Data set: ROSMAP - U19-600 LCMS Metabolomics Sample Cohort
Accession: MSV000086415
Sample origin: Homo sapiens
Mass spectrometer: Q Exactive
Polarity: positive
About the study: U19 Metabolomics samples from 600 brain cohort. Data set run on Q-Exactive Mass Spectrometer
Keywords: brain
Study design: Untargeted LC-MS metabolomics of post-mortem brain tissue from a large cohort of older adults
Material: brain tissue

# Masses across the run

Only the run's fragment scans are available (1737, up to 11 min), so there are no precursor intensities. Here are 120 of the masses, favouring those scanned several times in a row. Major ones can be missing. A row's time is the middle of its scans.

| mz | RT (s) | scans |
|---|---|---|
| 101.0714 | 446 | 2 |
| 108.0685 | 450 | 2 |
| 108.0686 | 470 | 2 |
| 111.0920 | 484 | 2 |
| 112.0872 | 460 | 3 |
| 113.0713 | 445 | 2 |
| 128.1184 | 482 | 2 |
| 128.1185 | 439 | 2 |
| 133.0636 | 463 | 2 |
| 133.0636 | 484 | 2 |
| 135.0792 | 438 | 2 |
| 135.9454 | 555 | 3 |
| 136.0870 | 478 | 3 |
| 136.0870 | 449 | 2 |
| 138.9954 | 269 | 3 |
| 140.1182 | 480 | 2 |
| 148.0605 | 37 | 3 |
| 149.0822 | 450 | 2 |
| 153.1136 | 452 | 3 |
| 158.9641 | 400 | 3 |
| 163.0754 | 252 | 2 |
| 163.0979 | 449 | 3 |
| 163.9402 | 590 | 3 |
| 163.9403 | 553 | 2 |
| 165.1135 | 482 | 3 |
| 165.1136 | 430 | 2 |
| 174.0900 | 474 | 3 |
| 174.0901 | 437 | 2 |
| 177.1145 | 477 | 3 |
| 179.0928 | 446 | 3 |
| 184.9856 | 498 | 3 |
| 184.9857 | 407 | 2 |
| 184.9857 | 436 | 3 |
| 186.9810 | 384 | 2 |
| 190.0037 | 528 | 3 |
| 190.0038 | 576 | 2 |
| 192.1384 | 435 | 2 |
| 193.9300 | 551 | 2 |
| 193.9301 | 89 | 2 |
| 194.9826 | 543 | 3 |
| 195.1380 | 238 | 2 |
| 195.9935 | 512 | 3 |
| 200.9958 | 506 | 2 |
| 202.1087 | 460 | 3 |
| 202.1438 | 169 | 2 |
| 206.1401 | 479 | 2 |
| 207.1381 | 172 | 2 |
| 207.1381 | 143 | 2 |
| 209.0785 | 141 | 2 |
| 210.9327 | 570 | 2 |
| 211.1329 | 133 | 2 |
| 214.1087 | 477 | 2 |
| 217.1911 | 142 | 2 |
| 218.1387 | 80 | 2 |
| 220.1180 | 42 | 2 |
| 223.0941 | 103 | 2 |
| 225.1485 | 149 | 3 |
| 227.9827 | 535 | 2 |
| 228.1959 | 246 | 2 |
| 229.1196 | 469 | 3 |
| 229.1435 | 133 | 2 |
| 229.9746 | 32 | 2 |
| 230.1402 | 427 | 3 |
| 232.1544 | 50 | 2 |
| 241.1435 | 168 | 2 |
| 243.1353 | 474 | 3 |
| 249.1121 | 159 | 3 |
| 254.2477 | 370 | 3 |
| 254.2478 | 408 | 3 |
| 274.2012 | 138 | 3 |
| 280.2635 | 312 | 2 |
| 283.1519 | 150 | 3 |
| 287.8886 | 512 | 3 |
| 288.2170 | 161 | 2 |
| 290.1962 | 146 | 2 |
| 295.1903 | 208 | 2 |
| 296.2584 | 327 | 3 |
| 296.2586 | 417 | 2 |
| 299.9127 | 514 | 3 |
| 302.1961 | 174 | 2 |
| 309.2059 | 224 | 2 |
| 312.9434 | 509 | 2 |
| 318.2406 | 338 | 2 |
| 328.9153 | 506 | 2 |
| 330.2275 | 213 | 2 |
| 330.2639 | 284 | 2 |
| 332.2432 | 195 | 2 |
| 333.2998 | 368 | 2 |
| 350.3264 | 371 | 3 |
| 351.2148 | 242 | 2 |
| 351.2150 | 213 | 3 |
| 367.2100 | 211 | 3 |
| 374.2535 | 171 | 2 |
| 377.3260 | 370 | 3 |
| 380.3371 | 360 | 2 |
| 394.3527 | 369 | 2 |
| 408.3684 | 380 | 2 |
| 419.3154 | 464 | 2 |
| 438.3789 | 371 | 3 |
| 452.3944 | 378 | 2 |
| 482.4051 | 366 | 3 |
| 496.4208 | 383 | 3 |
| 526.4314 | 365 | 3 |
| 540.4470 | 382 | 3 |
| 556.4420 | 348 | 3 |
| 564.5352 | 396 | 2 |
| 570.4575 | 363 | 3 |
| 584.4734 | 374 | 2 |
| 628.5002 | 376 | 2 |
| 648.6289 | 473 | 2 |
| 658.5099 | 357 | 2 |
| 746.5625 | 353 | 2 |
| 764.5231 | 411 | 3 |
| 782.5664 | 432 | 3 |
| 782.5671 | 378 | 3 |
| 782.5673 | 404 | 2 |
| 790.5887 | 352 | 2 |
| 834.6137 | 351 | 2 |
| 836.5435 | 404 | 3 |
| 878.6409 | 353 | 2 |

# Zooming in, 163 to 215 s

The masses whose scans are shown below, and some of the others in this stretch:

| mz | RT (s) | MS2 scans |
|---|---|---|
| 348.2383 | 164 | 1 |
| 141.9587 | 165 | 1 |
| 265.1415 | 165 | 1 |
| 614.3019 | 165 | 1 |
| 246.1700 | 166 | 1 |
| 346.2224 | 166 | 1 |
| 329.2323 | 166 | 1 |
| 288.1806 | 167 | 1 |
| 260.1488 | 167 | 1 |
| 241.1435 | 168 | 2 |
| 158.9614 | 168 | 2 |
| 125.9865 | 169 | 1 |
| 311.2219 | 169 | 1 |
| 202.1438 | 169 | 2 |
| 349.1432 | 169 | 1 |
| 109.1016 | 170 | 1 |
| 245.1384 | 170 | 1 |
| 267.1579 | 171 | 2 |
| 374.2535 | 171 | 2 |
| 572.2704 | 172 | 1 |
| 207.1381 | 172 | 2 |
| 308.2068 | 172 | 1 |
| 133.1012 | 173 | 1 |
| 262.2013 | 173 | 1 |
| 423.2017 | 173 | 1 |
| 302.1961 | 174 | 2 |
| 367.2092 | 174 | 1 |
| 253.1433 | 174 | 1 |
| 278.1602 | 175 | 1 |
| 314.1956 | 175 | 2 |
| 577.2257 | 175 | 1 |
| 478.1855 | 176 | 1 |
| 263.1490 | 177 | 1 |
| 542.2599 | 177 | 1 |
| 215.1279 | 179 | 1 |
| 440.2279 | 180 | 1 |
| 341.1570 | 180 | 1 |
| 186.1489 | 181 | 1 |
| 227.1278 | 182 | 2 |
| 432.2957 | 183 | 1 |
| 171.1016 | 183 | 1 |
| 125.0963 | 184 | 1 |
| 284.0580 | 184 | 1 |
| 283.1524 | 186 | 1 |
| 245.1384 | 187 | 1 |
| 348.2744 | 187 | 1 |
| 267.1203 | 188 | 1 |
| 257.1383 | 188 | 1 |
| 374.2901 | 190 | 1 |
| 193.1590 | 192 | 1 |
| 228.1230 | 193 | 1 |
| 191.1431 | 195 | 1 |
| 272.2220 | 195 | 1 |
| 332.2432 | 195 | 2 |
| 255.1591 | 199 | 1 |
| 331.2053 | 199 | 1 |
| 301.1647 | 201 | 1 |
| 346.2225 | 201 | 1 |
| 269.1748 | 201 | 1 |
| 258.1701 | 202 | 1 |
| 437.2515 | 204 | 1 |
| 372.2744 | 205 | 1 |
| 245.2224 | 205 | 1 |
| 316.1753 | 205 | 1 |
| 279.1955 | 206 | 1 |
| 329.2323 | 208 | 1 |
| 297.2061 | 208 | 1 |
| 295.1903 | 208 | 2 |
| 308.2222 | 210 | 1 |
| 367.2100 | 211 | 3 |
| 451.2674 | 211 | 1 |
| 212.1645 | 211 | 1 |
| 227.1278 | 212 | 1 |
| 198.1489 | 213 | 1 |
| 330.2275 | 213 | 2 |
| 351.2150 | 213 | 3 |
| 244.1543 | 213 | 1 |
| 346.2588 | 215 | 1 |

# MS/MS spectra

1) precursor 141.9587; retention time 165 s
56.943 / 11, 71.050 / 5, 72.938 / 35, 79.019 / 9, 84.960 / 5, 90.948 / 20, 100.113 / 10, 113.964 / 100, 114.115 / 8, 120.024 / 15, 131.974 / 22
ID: Reads as inorganic or metal-containing ion.

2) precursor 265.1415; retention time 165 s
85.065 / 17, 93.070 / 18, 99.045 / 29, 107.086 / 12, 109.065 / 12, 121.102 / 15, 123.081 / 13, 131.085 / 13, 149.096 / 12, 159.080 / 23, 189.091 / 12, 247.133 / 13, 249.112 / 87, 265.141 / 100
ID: Tentative composition C13H22NaO4+. This ion alone may not settle the call.
Peak assignments:
  265.141: C13H22NaO4+ precursor
  159.080: C11H11O+
  149.096: C10H13O+
  131.085: C10H11+
  123.081: C8H11O+
  121.102: C9H13+
  109.065: C7H9O+
  107.086: C8H11+
  99.045: C5H7O2+
  93.070: C7H9+
  85.065: C5H9O+

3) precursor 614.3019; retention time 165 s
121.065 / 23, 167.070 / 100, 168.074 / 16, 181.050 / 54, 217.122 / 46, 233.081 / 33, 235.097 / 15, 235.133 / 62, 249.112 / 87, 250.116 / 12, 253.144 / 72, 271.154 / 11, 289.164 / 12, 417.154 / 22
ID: Tentatively CC(CC=CCC(C)C(CC(=O)O)OC1OC(COC2OC(C)C(O)C(O)C2O)C(O)C(O)C1O)C(O)CC(=O)O or a related isomer (C26H44O15, [M+NH4]+).
Ranked candidates for C26H44O15 [M+NH4]+:
  CC(CC=CCC(C)C(CC(=O)O)OC1OC(COC2OC(C)C(O)C(O)C2O)C(O)C(O)C1O)C(O)CC(=O)O 0.11
  other 0.89
Peak assignments:
  271.154: C14H23O5+
  253.144: C14H21O4+
  249.112: C14H17O4+
  235.133: C14H19O3+
  235.097: C13H15O4+
  233.081: C13H13O4+
  217.122: C14H17O2+
  181.050: C9H9O4+
  167.070: C9H11O3+
  121.065: C8H9O+

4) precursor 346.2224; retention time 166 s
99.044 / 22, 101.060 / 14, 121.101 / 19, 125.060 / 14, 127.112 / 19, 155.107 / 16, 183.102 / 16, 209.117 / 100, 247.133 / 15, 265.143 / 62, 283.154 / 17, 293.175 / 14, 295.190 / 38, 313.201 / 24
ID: Ion C17H32NO6+, likely [M+NH4]+ of C17H28O6; structure open.

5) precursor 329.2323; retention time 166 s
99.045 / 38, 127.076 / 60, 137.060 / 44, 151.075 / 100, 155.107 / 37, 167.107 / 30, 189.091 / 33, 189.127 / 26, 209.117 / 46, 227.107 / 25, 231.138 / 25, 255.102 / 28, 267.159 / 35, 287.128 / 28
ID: Low-mass fragments fit 155.107 C9H15O2+, 127.076 C7H11O2+, 99.045 C5H7O2+. No formula scored well. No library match.

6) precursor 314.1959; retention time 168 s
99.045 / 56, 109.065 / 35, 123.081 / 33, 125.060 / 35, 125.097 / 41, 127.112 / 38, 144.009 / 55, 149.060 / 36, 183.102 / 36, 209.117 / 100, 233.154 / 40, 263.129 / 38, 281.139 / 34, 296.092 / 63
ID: Ion formula C16H28NO5+; adduct and structure open. This ion alone may not settle the call.
Peak assignments:
  233.154: C15H21O2+
  209.117: C12H17O3+
  183.102: C10H15O3+
  149.060: C9H9O2+
  127.112: C8H15O+
  125.097: C8H13O+
  125.060: C7H9O2+
  123.081: C8H11O+
  109.065: C7H9O+
  99.045: C5H7O2+

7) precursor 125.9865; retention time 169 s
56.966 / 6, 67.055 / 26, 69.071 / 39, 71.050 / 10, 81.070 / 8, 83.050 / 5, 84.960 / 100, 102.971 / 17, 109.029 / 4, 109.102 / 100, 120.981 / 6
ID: Likely calcium adduct ion: CaC3H4NO2+.

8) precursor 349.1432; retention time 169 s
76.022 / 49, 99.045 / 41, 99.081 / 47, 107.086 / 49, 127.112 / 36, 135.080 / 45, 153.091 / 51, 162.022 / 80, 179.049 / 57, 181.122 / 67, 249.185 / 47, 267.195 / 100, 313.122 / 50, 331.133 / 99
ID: Ion C14H25N2O6S+, likely [M+H]+ of C14H24N2O6S; structure open. A better scan would help confirm this.
Peak assignments:
  331.133: C14H23N2O5S+
  313.122: C14H21N2O4S+
  181.122: C11H17O2+
  162.022: C5H8NO3S+
  153.091: C9H13O2+
  135.080: C9H11O+
  127.112: C8H15O+
  107.086: C8H11+
  99.081: C6H11O+
  99.045: C5H7O2+
  76.022: C2H6NS+

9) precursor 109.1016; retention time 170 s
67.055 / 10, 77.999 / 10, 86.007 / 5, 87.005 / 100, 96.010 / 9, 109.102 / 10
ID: Ion formula C8H13+; adduct and structure open. A better scan would help confirm this. Some main peaks are unassigned, so the spectrum may be mixed.

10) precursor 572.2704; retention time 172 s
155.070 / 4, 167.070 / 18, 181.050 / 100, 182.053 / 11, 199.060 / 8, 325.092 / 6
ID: Ion C27H42NO12+, likely [M+NH4]+ of C27H38O12; structure open.
Peak assignments:
  325.092: C15H17O8+
  199.060: C9H11O5+
  181.050: C9H9O4+
  167.070: C9H11O3+
  155.070: C8H11O3+

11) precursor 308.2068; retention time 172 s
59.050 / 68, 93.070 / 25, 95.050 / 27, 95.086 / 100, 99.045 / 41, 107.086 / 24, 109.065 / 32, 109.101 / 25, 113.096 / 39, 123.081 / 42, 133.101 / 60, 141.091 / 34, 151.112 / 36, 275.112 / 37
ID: Ion C14H30NO6+, likely [M+NH4]+ of C14H26O6; structure open.
Peak assignments:
  151.112: C10H15O+
  141.091: C8H13O2+
  133.101: C10H13+
  123.081: C8H11O+
  113.096: C7H13O+
  109.101: C8H13+
  109.065: C7H9O+
  107.086: C8H11+
  99.045: C5H7O2+
  95.086: C7H11+
  95.050: C6H7O+
  93.070: C7H9+
  59.050: C3H7O+

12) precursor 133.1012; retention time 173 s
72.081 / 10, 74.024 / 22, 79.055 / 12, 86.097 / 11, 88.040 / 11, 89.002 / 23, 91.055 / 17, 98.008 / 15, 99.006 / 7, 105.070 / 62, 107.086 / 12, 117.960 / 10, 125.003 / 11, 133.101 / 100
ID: Mass differences fit C2H4 to 105.070, C3H6 to 91.055. Low-mass fragments fit 107.086 C8H11+, 105.070 C8H9+, 91.055 C7H7+, 79.055 C6H7+. Possible markers: 91.055 (benzyl or tropylium). No formula scored well. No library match.

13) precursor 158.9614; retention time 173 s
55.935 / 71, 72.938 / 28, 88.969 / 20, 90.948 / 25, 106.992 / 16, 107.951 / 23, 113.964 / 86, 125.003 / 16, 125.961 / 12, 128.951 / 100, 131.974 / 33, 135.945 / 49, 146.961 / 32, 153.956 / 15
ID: Reads as salt cluster ion.

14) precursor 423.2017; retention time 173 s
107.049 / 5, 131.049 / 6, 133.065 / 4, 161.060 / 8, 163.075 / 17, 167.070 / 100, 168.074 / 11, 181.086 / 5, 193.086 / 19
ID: Tentatively 5,5'-Dimethoxysecoisolariciresinol, COc1cc(CC(CO)C(CO)Cc2cc(OC)c(O)c(OC)c2)cc(OC)c1O (C22H30O8, [M+H]+). Likely class: Dibenzylbutane lignans.
Ranked candidates for C22H30O8 [M+H]+:
  5,5'-Dimethoxysecoisolariciresinol, COc1cc(CC(CO)C(CO)Cc2cc(OC)c(O)c(OC)c2)cc(OC)c1O 0.56
  COc1cc(CC(O)C(O)CC(O)CCc2cc(OC)c(O)c(OC)c2)ccc1O 0.04
  other 0.40
Peak assignments:
  193.086: C11H13O3+
  181.086: C10H13O3+
  167.070: C9H11O3+
  163.075: C10H11O2+
  161.060: C10H9O2+
  133.065: C9H9O+
  131.049: C9H7O+
  107.049: C7H7O+

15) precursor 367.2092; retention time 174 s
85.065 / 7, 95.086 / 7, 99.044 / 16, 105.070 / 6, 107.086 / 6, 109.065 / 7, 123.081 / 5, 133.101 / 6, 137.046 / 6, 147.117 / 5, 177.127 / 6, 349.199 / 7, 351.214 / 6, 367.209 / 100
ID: Tentative composition C18H32NaO6+.
Peak assignments:
  367.209: C18H32NaO6+ precursor
  349.199: C18H30NaO5+
  177.127: C12H17O+
  147.117: C11H15+
  137.046: C4H9O5+
  133.101: C10H13+
  123.081: C8H11O+
  109.065: C7H9O+
  107.086: C8H11+
  105.070: C8H9+
  99.044: C5H7O2+
  95.086: C7H11+
  85.065: C5H9O+

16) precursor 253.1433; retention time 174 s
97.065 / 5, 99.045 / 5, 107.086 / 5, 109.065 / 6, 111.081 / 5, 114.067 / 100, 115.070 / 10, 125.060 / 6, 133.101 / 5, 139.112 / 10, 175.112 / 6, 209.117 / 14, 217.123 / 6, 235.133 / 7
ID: Tentative composition C14H21O4+. The call may need more than this one scan.

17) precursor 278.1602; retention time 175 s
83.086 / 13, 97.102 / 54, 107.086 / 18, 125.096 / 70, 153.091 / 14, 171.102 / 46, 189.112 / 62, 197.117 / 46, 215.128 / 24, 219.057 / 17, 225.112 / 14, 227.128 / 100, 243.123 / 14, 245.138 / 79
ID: Tentative composition C12H24NO6+.
Peak assignments:
  243.123: C12H19O5+
  225.112: C12H17O4+
  215.128: C11H19O4+
  197.117: C11H17O3+
  189.112: C9H17O4+
  171.102: C9H15O3+
  153.091: C9H13O2+
  125.096: C8H13O+
  107.086: C8H11+
  97.102: C7H13+
  83.086: C6H11+

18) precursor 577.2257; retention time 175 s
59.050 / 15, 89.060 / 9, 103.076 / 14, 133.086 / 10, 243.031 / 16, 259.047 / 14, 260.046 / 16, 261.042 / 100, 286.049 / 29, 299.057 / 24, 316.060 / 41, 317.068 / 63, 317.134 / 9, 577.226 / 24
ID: Elutes with scan 10, and the two masses fit one molecule, C27H38O12, as [M+NH4]+ there and [M+Na]+ here. So this ion is probably C27H38NaO12+.

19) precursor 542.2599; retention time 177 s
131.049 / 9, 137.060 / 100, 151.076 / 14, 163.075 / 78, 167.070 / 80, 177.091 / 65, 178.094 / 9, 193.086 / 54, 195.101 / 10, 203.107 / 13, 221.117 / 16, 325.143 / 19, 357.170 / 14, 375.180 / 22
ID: Ion C26H40NO11+, likely [M+NH4]+ of C26H36O11; structure open. Likely class: Lignan glycosides.
Peak assignments:
  221.117: C13H17O3+
  203.107: C13H15O2+
  195.101: C11H15O3+
  193.086: C11H13O3+
  177.091: C11H13O2+
  167.070: C9H11O3+
  163.075: C10H11O2+
  151.076: C9H11O2+
  137.060: C8H9O2+
  131.049: C9H7O+

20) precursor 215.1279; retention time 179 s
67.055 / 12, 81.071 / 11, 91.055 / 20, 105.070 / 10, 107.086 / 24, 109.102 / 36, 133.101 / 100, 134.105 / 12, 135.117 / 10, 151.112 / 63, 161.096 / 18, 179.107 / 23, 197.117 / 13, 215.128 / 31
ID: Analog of Dodecanedioic acid (O=C(O)CCCCCCCCCCC(=O)O); mass difference -16.0313, -CH4. Ion C11H19O4+, neutral C11H18O4. The link is tentative.
Peak assignments:
  215.128: C11H19O4+ precursor
  197.117: C11H17O3+
  179.107: C11H15O2+
  161.096: C11H13O+
  151.112: C10H15O+
  135.117: C10H15+
  133.101: C10H13+
  109.102: C8H13+
  107.086: C8H11+
  105.070: C8H9+
  91.055: C7H7+
  81.071: C6H9+
  67.055: C5H7+

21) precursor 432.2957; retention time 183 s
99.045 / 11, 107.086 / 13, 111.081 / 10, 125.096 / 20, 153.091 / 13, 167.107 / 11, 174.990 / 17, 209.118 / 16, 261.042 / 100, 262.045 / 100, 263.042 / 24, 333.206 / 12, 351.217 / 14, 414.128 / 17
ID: Low-mass fragments fit 125.096 C8H13O+, 111.081 C7H11O+, 107.086 C8H11+, 99.045 C5H7O2+. No formula scored well. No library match.

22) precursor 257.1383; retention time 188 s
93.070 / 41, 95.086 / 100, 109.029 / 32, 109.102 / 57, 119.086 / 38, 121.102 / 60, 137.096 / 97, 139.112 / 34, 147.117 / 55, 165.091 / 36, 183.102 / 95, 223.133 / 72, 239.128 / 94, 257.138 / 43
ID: Ion C13H21O5+, likely [M+H]+ of C13H20O5; structure open.
Peak assignments:
  257.138: C13H21O5+ precursor
  239.128: C13H19O4+
  183.102: C10H15O3+
  165.091: C10H13O2+
  147.117: C11H15+
  139.112: C9H15O+
  137.096: C9H13O+
  121.102: C9H13+
  119.086: C9H11+
  109.102: C8H13+
  109.029: C6H5O2+
  95.086: C7H11+
  93.070: C7H9+

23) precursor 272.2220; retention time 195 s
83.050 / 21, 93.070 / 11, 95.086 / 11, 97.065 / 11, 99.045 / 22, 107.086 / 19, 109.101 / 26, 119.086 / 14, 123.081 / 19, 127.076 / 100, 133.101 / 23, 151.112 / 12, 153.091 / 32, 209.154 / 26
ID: Ion C15H30NO3+, likely [M+NH4]+ of C15H26O3; structure open.
Peak assignments:
  209.154: C13H21O2+
  133.101: C10H13+
  127.076: C7H11O2+
  123.081: C8H11O+
  119.086: C9H11+
  109.101: C8H13+
  107.086: C8H11+
  99.045: C5H7O2+
  97.065: C6H9O+
  95.086: C7H11+
  93.070: C7H9+
  83.050: C5H7O+

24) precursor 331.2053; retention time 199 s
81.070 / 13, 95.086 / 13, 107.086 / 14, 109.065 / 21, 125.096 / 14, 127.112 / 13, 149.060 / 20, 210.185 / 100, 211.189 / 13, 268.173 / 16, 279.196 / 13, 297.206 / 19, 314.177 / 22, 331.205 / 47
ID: Ion formula C16H31N2O3S+; adduct and structure open.
Peak assignments:
  331.205: C16H31N2O3S+ precursor
  268.173: C15H26NOS+
  210.185: C13H24NO+
  149.060: C9H9O2+
  127.112: C8H15O+
  125.096: C8H13O+
  109.065: C7H9O+
  107.086: C8H11+
  95.086: C7H11+
  81.070: C6H9+

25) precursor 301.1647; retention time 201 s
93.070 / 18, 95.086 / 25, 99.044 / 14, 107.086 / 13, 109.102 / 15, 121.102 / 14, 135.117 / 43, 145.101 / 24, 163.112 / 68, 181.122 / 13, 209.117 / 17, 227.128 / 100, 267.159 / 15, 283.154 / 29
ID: Ion C15H25O6+, likely [M+H]+ of C15H24O6; structure open.
Peak assignments:
  283.154: C15H23O5+
  227.128: C12H19O4+
  209.117: C12H17O3+
  181.122: C11H17O2+
  163.112: C11H15O+
  145.101: C11H13+
  135.117: C10H15+
  121.102: C9H13+
  109.102: C8H13+
  107.086: C8H11+
  99.044: C5H7O2+
  95.086: C7H11+
  93.070: C7H9+

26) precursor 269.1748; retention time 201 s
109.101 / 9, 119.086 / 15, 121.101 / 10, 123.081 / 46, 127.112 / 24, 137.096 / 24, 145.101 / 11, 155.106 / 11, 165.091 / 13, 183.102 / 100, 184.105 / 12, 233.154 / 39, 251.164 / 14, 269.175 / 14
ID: Ion formula C15H25O4+; adduct and structure open.
Peak assignments:
  269.175: C15H25O4+ precursor
  251.164: C15H23O3+
  233.154: C15H21O2+
  183.102: C10H15O3+
  165.091: C10H13O2+
  155.106: C9H15O2+
  145.101: C11H13+
  137.096: C9H13O+
  127.112: C8H15O+
  123.081: C8H11O+
  121.101: C9H13+
  119.086: C9H11+
  109.101: C8H13+

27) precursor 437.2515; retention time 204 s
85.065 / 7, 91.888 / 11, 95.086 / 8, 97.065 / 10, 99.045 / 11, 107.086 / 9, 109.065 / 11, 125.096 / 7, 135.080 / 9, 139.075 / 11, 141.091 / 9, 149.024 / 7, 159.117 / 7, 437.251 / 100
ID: Tentative composition C22H38NaO7+. The call may need more than this one scan.
Peak assignments:
  437.251: C22H38NaO7+ precursor
  159.117: C12H15+
  149.024: C8H5O3+
  141.091: C8H13O2+
  139.075: C8H11O2+
  135.080: C9H11O+
  125.096: C8H13O+
  109.065: C7H9O+
  107.086: C8H11+
  99.045: C5H7O2+
  97.065: C6H9O+
  95.086: C7H11+
  85.065: C5H9O+

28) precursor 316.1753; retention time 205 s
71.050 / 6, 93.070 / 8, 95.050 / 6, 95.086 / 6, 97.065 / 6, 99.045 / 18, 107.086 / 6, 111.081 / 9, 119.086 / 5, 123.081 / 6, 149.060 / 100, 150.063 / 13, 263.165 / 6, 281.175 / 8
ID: Ion C15H26NO6+, likely [M+NH4]+ of C15H22O6; structure open.
Ranked candidates for C15H22O6 [M+NH4]+:
  2-[2-[2-(2-hydroxyethoxy)ethoxy]ethoxy]ethyl benzoate, O=C(OCCOCCOCCOCCO)c1ccccc1 0.35
  other 0.65
Peak assignments:
  149.060: C9H9O2+
  123.081: C8H11O+
  119.086: C9H11+
  111.081: C7H11O+
  107.086: C8H11+
  99.045: C5H7O2+
  97.065: C6H9O+
  95.086: C7H11+
  95.050: C6H7O+
  93.070: C7H9+
  71.050: C4H7O+

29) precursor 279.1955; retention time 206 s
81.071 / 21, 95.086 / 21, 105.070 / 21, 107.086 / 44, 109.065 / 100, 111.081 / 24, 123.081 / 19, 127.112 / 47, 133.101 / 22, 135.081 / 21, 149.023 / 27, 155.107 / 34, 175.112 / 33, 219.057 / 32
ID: Ion formula C17H27O3+; adduct and structure open.
Peak assignments:
  175.112: C12H15O+
  155.107: C9H15O2+
  135.081: C9H11O+
  133.101: C10H13+
  127.112: C8H15O+
  123.081: C8H11O+
  111.081: C7H11O+
  109.065: C7H9O+
  107.086: C8H11+
  105.070: C8H9+
  95.086: C7H11+
  81.071: C6H9+

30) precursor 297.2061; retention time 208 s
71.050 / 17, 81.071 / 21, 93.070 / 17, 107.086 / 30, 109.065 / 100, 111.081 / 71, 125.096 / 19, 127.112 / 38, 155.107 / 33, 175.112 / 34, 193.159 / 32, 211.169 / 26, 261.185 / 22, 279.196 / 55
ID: Tentative composition C17H29O4+.
Peak assignments:
  279.196: C17H27O3+
  261.185: C17H25O2+
  211.169: C13H23O2+
  193.159: C13H21O+
  155.107: C9H15O2+
  127.112: C8H15O+
  125.096: C8H13O+
  111.081: C7H11O+
  109.065: C7H9O+
  107.086: C8H11+
  93.070: C7H9+
  81.071: C6H9+
  71.050: C4H7O+

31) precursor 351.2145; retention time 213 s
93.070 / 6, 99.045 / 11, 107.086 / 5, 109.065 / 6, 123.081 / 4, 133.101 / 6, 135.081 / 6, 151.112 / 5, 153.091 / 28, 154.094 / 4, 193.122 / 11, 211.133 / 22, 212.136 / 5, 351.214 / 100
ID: Ion C18H32NaO5+, likely [M+Na]+ of C18H32O5; structure open. This ion alone may not settle the call.
Peak assignments:
  351.214: C18H32NaO5+ precursor
  211.133: C12H19O3+
  193.122: C12H17O2+
  153.091: C9H13O2+
  151.112: C10H15O+
  135.081: C9H11O+
  133.101: C10H13+
  123.081: C8H11O+
  109.065: C7H9O+
  107.086: C8H11+
  99.045: C5H7O2+
  93.070: C7H9+

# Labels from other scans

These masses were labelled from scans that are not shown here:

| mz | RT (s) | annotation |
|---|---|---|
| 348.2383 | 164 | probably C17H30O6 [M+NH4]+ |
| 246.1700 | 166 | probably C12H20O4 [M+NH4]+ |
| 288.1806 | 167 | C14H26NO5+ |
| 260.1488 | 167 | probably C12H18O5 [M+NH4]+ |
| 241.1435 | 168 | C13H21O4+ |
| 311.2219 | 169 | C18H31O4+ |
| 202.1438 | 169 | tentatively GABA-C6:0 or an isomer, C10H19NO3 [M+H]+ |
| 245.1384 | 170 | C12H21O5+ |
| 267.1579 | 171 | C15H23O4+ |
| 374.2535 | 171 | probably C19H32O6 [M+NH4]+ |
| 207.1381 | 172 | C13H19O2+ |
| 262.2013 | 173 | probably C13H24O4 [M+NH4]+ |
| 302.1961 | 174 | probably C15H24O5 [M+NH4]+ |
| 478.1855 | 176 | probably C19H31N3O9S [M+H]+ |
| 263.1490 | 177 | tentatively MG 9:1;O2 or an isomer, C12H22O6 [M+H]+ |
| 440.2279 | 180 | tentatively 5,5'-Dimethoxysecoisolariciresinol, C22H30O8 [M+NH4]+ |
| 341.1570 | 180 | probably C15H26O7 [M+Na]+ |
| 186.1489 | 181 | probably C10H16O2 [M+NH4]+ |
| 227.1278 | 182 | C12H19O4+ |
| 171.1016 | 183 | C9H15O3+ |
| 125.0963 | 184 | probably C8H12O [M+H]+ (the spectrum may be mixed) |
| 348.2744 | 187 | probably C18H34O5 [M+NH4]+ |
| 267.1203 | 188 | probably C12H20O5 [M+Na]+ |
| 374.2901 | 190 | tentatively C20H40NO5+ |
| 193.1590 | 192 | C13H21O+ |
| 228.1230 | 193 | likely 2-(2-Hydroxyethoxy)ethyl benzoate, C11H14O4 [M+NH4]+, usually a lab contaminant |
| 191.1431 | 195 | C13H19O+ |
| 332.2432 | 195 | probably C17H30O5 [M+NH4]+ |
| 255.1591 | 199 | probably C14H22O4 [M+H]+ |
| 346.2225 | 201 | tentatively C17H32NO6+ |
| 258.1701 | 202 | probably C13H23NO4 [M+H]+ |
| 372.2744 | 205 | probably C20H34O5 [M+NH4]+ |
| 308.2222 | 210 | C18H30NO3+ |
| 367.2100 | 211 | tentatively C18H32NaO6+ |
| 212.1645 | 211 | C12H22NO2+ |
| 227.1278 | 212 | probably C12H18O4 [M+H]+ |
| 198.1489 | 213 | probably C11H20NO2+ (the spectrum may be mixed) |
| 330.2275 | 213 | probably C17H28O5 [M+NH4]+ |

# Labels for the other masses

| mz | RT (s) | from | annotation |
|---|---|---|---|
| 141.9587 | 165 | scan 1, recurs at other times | probably an inorganic or metal-containing ion (perhaps background, or a peak's tail) |
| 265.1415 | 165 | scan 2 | tentatively C13H22NaO4+ |
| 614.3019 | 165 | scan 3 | tentatively CC(CC=CCC(C)C(CC(=O)O)OC1OC(COC2OC(C)C(O)C(O)C2O)C(O)C(O)C1O)C(O)CC(=O)O or an isomer, C26H44O15 [M+NH4]+ |
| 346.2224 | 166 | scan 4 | probably C17H28O6 [M+NH4]+ |
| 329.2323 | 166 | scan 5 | unknown |
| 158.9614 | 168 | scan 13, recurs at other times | probably a salt cluster ion (perhaps background, or a peak's tail) |
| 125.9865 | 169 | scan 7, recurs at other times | probably a calcium adduct ion (perhaps background, or a peak's tail) |
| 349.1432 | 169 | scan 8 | probably C14H24N2O6S [M+H]+ |
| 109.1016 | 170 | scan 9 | probably C8H13+ (the spectrum may be mixed) |
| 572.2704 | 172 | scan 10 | probably C27H38O12 [M+NH4]+ |
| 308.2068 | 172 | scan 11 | probably C14H26O6 [M+NH4]+ |
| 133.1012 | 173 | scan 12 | unknown |
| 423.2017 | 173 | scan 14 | tentatively 5,5'-Dimethoxysecoisolariciresinol, C22H30O8 [M+H]+ |
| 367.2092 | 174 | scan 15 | tentatively C18H32NaO6+ |
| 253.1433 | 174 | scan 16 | tentatively C14H21O4+ |
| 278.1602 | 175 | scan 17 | tentatively C12H24NO6+ |
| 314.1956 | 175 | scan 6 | probably C16H28NO5+ |
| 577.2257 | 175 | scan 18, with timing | probably [M+Na]+ of the molecule that gives 572.2704 (C27H38O12) |
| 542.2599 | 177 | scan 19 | probably C26H36O11 [M+NH4]+ |
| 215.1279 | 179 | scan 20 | C11H19O4+ |
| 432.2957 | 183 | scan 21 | unknown |
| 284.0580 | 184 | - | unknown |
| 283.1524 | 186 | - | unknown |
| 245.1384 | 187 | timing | probably [M+H]+ of the molecule that gives 267.1203 (C12H20O5) |
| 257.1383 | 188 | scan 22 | probably C13H20O5 [M+H]+ |
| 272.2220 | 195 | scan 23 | probably C15H26O3 [M+NH4]+ |
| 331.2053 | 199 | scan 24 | C16H31N2O3S+ |
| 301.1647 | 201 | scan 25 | probably C15H24O6 [M+H]+ |
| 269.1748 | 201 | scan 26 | C15H25O4+ |
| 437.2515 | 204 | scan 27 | tentatively C22H38NaO7+ |
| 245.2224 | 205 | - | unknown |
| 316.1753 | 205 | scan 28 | probably C15H22O6 [M+NH4]+ |
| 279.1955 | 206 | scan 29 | C17H27O3+ |
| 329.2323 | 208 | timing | probably [M+H]+ of the molecule that gives 351.2150 (C18H32O5) |
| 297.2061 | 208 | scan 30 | tentatively C17H29O4+ |
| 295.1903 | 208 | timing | probably [M+H-H2O]+ of the molecule that gives 330.2275 (C17H28O5) |
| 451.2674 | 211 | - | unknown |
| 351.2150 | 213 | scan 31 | probably C18H32O5 [M+Na]+ |
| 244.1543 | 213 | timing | probably [M+NH4]+ of the molecule that gives 227.1278 (C12H18O4) |
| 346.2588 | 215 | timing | probably [M+NH4]+ of the molecule that gives 351.2150 (C18H32O5) |

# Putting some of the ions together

- At 172 s, 2 masses probably come from one molecule, C27H38O12: 572.2704 [M+NH4]+ and 577.2257 [M+Na]+.
- At 188 s, 2 masses probably come from one molecule, C12H20O5: 267.1203 [M+Na]+ and 245.1384 [M+H]+.
- At 212 s, 2 masses probably come from one molecule, C12H18O4: 227.1278 [M+H]+ and 244.1543 [M+NH4]+.
- At 213 s, 2 masses probably come from one molecule, C17H28O5: 330.2275 [M+NH4]+ and 295.1903 [M+H-H2O]+.
- At 213 s, 3 masses probably come from one molecule, C18H32O5: 351.2150 [M+Na]+, 329.2323 [M+H]+ and 346.2588 [M+NH4]+.